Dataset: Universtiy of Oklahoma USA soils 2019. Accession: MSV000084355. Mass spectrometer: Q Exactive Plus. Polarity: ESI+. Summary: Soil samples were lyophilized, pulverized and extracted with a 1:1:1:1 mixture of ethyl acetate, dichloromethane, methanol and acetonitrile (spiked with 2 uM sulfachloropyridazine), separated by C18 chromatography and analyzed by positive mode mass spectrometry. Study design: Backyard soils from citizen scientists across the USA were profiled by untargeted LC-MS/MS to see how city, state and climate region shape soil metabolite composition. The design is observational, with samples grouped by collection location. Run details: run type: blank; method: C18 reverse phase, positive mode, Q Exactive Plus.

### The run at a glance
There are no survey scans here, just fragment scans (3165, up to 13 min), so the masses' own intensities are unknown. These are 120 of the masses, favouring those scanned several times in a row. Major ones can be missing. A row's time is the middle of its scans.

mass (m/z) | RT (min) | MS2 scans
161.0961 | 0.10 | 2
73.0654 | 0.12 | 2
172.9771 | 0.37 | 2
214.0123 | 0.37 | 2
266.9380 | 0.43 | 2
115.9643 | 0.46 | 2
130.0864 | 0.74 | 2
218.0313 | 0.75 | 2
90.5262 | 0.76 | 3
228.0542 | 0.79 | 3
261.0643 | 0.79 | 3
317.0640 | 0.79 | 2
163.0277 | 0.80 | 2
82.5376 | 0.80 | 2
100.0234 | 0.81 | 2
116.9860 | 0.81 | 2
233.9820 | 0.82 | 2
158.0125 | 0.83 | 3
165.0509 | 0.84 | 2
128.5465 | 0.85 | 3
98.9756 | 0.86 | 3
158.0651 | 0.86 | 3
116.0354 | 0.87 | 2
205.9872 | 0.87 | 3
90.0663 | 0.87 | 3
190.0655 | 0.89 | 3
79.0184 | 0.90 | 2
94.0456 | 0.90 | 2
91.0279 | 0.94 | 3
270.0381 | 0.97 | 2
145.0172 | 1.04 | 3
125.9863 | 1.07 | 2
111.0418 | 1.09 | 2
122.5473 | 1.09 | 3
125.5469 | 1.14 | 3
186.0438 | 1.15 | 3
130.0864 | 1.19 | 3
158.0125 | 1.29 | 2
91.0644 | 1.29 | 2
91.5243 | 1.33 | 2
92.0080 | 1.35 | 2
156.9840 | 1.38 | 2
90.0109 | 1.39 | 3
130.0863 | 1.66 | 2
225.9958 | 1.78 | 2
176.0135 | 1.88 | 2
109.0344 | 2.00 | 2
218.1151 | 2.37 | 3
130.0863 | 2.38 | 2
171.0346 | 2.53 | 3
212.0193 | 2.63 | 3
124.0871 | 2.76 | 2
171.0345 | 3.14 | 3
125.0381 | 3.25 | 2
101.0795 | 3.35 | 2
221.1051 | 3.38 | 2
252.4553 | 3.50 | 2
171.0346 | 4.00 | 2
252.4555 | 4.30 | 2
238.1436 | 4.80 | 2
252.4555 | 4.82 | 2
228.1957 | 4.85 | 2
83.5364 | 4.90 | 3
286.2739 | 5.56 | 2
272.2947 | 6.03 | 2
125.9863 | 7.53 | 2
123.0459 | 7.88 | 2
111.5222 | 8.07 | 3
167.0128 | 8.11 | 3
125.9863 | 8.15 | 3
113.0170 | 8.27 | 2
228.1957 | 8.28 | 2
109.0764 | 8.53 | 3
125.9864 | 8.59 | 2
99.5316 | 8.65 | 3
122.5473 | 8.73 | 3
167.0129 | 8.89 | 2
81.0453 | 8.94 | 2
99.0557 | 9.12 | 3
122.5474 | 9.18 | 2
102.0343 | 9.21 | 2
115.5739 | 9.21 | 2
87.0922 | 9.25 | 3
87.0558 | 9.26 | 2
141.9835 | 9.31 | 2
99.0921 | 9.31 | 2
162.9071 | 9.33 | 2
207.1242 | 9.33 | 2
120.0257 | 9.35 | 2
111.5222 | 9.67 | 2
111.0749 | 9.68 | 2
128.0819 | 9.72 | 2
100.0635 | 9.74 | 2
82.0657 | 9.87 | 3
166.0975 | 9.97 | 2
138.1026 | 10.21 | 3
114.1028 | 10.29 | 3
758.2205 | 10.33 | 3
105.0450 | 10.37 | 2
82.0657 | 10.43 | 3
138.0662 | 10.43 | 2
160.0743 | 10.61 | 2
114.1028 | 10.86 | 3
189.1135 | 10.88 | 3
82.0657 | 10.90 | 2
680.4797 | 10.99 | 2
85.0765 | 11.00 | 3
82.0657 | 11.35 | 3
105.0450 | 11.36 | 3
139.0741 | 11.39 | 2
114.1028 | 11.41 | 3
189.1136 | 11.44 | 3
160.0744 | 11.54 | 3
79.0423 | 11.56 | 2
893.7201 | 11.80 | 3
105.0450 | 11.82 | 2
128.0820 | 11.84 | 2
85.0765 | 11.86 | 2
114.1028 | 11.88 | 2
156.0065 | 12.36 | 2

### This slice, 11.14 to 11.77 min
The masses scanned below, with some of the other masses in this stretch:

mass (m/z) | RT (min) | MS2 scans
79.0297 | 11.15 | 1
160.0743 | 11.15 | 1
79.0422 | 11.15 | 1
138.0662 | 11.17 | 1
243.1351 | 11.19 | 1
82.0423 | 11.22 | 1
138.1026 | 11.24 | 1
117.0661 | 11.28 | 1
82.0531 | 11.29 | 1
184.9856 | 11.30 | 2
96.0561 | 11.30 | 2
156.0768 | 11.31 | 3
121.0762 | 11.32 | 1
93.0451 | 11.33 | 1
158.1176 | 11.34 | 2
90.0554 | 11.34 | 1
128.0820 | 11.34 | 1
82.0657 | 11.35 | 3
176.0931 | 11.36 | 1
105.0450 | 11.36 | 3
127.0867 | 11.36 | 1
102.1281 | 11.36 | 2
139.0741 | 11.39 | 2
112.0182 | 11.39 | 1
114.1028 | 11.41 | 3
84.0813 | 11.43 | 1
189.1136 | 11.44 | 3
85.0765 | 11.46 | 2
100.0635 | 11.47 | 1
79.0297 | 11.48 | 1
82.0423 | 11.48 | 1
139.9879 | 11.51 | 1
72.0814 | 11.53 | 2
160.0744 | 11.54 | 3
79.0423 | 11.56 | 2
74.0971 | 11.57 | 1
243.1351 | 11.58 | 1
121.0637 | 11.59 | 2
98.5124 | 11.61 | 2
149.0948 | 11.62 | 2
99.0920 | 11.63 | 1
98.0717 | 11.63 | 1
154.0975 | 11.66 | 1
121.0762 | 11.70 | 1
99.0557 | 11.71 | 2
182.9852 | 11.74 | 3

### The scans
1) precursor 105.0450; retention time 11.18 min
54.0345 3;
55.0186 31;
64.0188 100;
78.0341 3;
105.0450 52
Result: Tentative composition C6H5N2+. This scan alone may not settle the call. Estimated probability 0.89.
Annotated peaks:
  64.0188: C4H2N+ loss of C2H3N
  105.0450: precursor

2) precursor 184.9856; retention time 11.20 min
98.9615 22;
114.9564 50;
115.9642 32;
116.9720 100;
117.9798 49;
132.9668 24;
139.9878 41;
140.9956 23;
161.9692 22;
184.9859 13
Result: Likely inorganic or metal-containing ion. Estimated probability 0.80.

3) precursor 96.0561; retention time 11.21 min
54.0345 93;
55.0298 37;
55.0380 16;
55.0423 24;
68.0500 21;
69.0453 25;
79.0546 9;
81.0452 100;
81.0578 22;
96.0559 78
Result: Tentative composition C4H6N3+. Estimated probability 0.70.
Annotated peaks:
  54.0345: C3H4N+ loss of CH2N2
  55.0298: C2H3N2+ loss of C2H3N
  69.0453: C3H5N2+ loss of HCN
  96.0559: precursor
Ranked candidates for C4H5N3 [M+H]+:
  2-aminopyrimidine, Nc1ncccn1, p=14%
  not listed, p=86%

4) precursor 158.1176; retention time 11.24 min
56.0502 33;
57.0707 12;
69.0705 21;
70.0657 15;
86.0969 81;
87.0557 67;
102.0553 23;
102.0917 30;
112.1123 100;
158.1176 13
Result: Likely formula C8H15NO2 ([M+H]+, ion C8H16NO2+). Estimated probability 0.86.
Annotated peaks:
  56.0502: C3H6N+
  57.0707: C4H9+
  69.0705: C5H9+ loss of C3H7NO2
  70.0657: C4H8N+ loss of C4H8O2
  86.0969: C5H12N+ loss of C3H4O2
  102.0553: C4H8NO2+ loss of C4H8
  102.0917: C5H12NO+ loss of C3H4O
  112.1123: C7H14N+ loss of CH2O2
  158.1176: precursor
Ranked candidates for C8H15NO2 [M+H]+:
  2-(ethenylamino)-4-methylpentanoic acid, C=CNC(CC(C)C)C(=O)O, p=13%
  2-methyl-4-(2-methylpropyl)-1,3-oxazolidin-5-one, CC(C)CC1NC(C)OC1=O, p=4%
  not listed, p=83%

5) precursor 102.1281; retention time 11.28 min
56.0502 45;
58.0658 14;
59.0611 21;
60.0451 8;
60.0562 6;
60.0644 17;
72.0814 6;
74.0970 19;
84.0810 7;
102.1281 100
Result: Ion formula C6H16N+; adduct and structure open.

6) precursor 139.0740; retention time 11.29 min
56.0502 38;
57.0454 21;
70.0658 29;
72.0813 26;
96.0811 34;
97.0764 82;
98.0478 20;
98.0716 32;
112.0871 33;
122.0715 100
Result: Low-mass fragments fit 97.0764 C5H9N2+, 72.0813 C4H10N+, 70.0658 C4H8N+. Often a marker: 70.0658 (proline immonium); isomers are possible.

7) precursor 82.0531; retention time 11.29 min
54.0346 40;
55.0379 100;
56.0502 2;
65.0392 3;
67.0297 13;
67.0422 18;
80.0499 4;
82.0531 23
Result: Low-mass fragments fit 67.0297 C3H3N2+, 54.0346 C3H4N+.

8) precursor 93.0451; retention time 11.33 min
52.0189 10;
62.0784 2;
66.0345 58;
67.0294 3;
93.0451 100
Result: Likely formula C5H4N2 ([M+H]+, ion C5H5N2+). Estimated probability 0.85.
Annotated peaks:
  52.0189: C3H2N+ loss of C2H3N
  66.0345: C4H4N+ loss of HCN
  67.0294: C3H3N2+ loss of C2H2
  93.0451: precursor

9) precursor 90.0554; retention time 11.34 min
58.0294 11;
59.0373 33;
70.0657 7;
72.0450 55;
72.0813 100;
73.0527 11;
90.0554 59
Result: Tentative composition C3H8NO2+. Estimated probability 0.80.
Annotated peaks:
  58.0294: C2H4NO+ loss of CH4O
  72.0450: C3H6NO+ loss of H2O
  90.0554: precursor
Ranked candidates for C3H7NO2 [M+H]+:
  Lactamide, CC(O)C(N)=O, p=12%
  not listed, p=88%

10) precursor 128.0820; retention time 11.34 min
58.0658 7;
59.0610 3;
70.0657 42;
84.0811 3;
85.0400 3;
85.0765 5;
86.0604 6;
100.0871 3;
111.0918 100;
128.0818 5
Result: Tentative composition C5H10N3O+. Some main peaks are unassigned, so the spectrum may be mixed.

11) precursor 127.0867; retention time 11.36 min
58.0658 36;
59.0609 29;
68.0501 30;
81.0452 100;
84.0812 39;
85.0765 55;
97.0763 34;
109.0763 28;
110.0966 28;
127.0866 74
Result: Likely formula C6H10N2O ([M+H]+, ion C6H11N2O+). Estimated probability 0.84.
Annotated peaks:
  58.0658: C3H8N+ loss of C3H3NO
  59.0609: C2H7N2+ loss of C4H4O
  68.0501: C4H6N+ loss of C2H5NO
  81.0452: C4H5N2+ loss of C2H6O
  84.0812: C5H10N+ loss of HNCO
  85.0765: C4H9N2+ loss of C2H2O
  97.0763: C5H9N2+ loss of CH2O
  109.0763: C6H9N2+ loss of H2O
  127.0866: precursor

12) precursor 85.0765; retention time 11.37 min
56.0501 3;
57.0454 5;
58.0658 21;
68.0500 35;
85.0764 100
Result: Likely formula C4H8N2 ([M+H]+, ion C4H9N2+). Estimated probability 0.71.
Annotated peaks:
  56.0501: C3H6N+ loss of CH3N
  57.0454: C2H5N2+ loss of C2H4
  58.0658: C3H8N+ loss of HCN
  68.0500: C4H6N+ loss of NH3
  85.0764: precursor
Ranked candidates for C4H8N2 [M+H]+:
  4-aminobutanenitrile, N#CCCCN, p=6%
  2-methylpropane-1,3-diimine, CC(C=N)C=N, p=4%
  not listed, p=90%

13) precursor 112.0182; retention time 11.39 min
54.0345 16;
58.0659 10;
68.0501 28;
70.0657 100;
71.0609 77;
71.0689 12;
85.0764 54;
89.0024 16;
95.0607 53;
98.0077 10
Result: No annotation.

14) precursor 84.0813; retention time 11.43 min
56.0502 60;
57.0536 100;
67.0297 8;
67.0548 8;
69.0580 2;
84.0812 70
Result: Likely formula C5H9N ([M+H]+, ion C5H10N+).

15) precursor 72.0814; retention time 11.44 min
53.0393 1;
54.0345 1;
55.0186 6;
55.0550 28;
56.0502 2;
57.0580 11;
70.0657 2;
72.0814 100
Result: Likely formula C4H9N ([M+H]+, ion C4H10N+). Estimated probability 0.89.
Annotated peaks:
  55.0550: C4H7+ loss of NH3
  56.0502: C3H6N+ loss of CH4
  72.0814: precursor
Ranked candidates:
  Pyrrolidine, C1CCNC1 as [M+H]+, p=42%
  1-amino-2-methylpropan-2-ol, CC(C)(O)CN as [M+H-H2O]+, p=5%
  not listed, p=53%

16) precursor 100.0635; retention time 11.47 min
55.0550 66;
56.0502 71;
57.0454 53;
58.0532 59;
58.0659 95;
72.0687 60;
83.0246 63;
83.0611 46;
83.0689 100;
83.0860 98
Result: Neutral losses: CO to 72.0687, C2H2O to 58.0532. Low-mass fragments fit 83.0611 C4H7N2+, 58.0659 C3H8N+, 57.0454 C2H5N2+, 56.0502 C3H6N+, 55.0550 C4H7+.

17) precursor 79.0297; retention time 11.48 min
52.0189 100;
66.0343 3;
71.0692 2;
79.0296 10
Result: Likely formula C4H2N2 ([M+H]+, ion C4H3N2+). This scan alone may not settle the call. Estimated probability 0.89.
Annotated peaks:
  52.0189: C3H2N+ loss of HCN
  79.0296: precursor

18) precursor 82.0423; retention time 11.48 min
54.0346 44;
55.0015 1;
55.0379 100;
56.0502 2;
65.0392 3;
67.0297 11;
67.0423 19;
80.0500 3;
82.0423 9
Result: Low-mass fragments fit 67.0297 C3H3N2+, 54.0346 C3H4N+.

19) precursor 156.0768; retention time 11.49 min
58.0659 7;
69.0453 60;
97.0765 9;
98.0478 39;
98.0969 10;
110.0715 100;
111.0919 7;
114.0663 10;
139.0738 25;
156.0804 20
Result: Likely histidine, NC(Cc1c[nH]cn1)C(=O)O (C6H9N3O2, [M+H]+). Estimated probability 0.77.
Annotated peaks:
  58.0659: C3H8N+ loss of C3H2N2O2
  69.0453: C3H5N2+ loss of C3H5NO2
  97.0765: C5H9N2+ loss of CHNO2
  110.0715: C5H8N3+ histidine immonium
  114.0663: C4H8N3O+ loss of C2H2O
  139.0738: C6H9N3O+•
Ranked candidates for C6H9N3O2 [M+H]+:
  histidine, NC(Cc1c[nH]cn1)C(=O)O, p=77%
  not listed, p=23%

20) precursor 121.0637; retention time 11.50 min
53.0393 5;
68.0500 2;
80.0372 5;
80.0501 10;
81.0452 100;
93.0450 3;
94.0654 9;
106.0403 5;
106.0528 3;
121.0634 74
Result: Low-mass fragments fit 81.0452 C4H5N2+, 80.0501 C5H6N+.

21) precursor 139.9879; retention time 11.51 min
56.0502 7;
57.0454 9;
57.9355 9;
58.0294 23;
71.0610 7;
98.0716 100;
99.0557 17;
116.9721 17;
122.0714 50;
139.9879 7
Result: Not annotated.

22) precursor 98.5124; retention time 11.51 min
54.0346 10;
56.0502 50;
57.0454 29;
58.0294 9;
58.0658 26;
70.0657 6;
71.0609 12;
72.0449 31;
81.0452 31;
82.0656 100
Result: Unassigned.

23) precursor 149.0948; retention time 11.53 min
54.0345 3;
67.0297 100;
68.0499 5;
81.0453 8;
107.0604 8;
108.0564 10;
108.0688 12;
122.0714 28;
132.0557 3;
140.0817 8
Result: Low-mass fragments fit 107.0604 C6H7N2+, 81.0453 C4H5N2+.

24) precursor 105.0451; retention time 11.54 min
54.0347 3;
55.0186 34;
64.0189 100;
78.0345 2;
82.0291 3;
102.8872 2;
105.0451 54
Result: Tentative composition C6H5N2+. This scan alone may not settle the call. Estimated probability 0.89.
Annotated peaks:
  64.0189: C4H2N+ loss of C2H3N
  105.0451: precursor

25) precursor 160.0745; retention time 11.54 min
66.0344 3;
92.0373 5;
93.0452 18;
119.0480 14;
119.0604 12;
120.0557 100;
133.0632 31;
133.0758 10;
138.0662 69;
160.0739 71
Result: Neutral losses: HCN to 133.0632. Low-mass fragments fit 119.0604 C7H7N2+.

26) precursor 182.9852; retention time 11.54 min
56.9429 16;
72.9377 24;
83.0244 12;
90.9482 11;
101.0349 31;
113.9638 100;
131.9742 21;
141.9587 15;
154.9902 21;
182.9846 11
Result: Reads as iron adduct ion (FeC5H7N2O2+). Estimated probability 0.89.

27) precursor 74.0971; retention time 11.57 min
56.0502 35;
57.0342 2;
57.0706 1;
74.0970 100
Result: Tentative composition C4H12N+.

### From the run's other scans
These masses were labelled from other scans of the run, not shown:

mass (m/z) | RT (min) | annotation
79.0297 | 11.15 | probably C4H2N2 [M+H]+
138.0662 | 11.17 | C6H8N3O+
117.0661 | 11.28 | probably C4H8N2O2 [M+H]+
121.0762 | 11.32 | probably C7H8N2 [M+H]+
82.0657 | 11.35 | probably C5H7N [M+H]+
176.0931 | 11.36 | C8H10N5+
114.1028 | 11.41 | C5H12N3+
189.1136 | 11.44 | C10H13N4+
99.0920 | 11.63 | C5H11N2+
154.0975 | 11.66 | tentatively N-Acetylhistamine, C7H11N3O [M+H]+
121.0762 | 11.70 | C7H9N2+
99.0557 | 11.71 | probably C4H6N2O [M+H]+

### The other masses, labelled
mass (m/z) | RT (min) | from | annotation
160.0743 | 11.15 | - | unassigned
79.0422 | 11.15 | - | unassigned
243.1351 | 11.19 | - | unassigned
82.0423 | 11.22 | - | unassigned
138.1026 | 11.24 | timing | probably [M+NH4]+ of the molecule that gives 121.0762 (C7H8N2)
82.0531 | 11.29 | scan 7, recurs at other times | unassigned (perhaps background, or a peak's tail)
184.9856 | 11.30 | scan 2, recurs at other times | probably an inorganic or metal-containing ion (perhaps background, or a peak's tail)
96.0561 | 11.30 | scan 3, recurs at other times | tentatively C4H6N3+ (perhaps background, or a peak's tail)
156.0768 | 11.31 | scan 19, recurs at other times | likely histidine, C6H9N3O2 [M+H]+ (perhaps background, or a peak's tail)
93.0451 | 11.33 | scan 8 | probably C5H4N2 [M+H]+
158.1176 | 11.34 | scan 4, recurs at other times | probably C8H15NO2 [M+H]+ (perhaps background, or a peak's tail)
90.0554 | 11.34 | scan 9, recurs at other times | tentatively C3H8NO2+ (perhaps background, or a peak's tail)
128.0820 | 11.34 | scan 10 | tentatively C5H10N3O+ (the spectrum may be mixed)
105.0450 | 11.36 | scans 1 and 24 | tentatively C6H5N2+
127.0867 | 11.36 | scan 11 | probably C6H10N2O [M+H]+
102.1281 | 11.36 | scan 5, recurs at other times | probably C6H16N+ (perhaps background, or a peak's tail)
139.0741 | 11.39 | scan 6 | unassigned
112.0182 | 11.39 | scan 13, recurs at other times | unassigned (perhaps background, or a peak's tail)
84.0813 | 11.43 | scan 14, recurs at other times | probably C5H9N [M+H]+ (perhaps background, or a peak's tail)
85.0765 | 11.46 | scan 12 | probably C4H8N2 [M+H]+
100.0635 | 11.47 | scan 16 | unassigned
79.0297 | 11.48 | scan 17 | probably C4H2N2 [M+H]+
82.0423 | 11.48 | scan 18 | unassigned
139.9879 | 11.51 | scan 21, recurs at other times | unassigned (perhaps background, or a peak's tail)
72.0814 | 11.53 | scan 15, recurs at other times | probably C4H9N [M+H]+ (perhaps background, or a peak's tail)
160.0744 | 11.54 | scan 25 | unassigned
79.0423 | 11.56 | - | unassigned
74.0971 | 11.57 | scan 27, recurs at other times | tentatively C4H12N+ (perhaps background, or a peak's tail)
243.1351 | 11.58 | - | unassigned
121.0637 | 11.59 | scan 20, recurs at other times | unassigned (perhaps background, or a peak's tail)
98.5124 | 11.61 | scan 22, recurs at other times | unassigned (perhaps background, or a peak's tail)
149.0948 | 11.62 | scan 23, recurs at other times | unassigned (perhaps background, or a peak's tail)
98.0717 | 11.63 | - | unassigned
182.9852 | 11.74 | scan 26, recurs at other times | probably an iron adduct ion (perhaps background, or a peak's tail)

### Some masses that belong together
- At 11.32 min, 2 masses probably come from one molecule, C7H8N2: 121.0762 [M+H]+ and 138.1026 [M+NH4]+.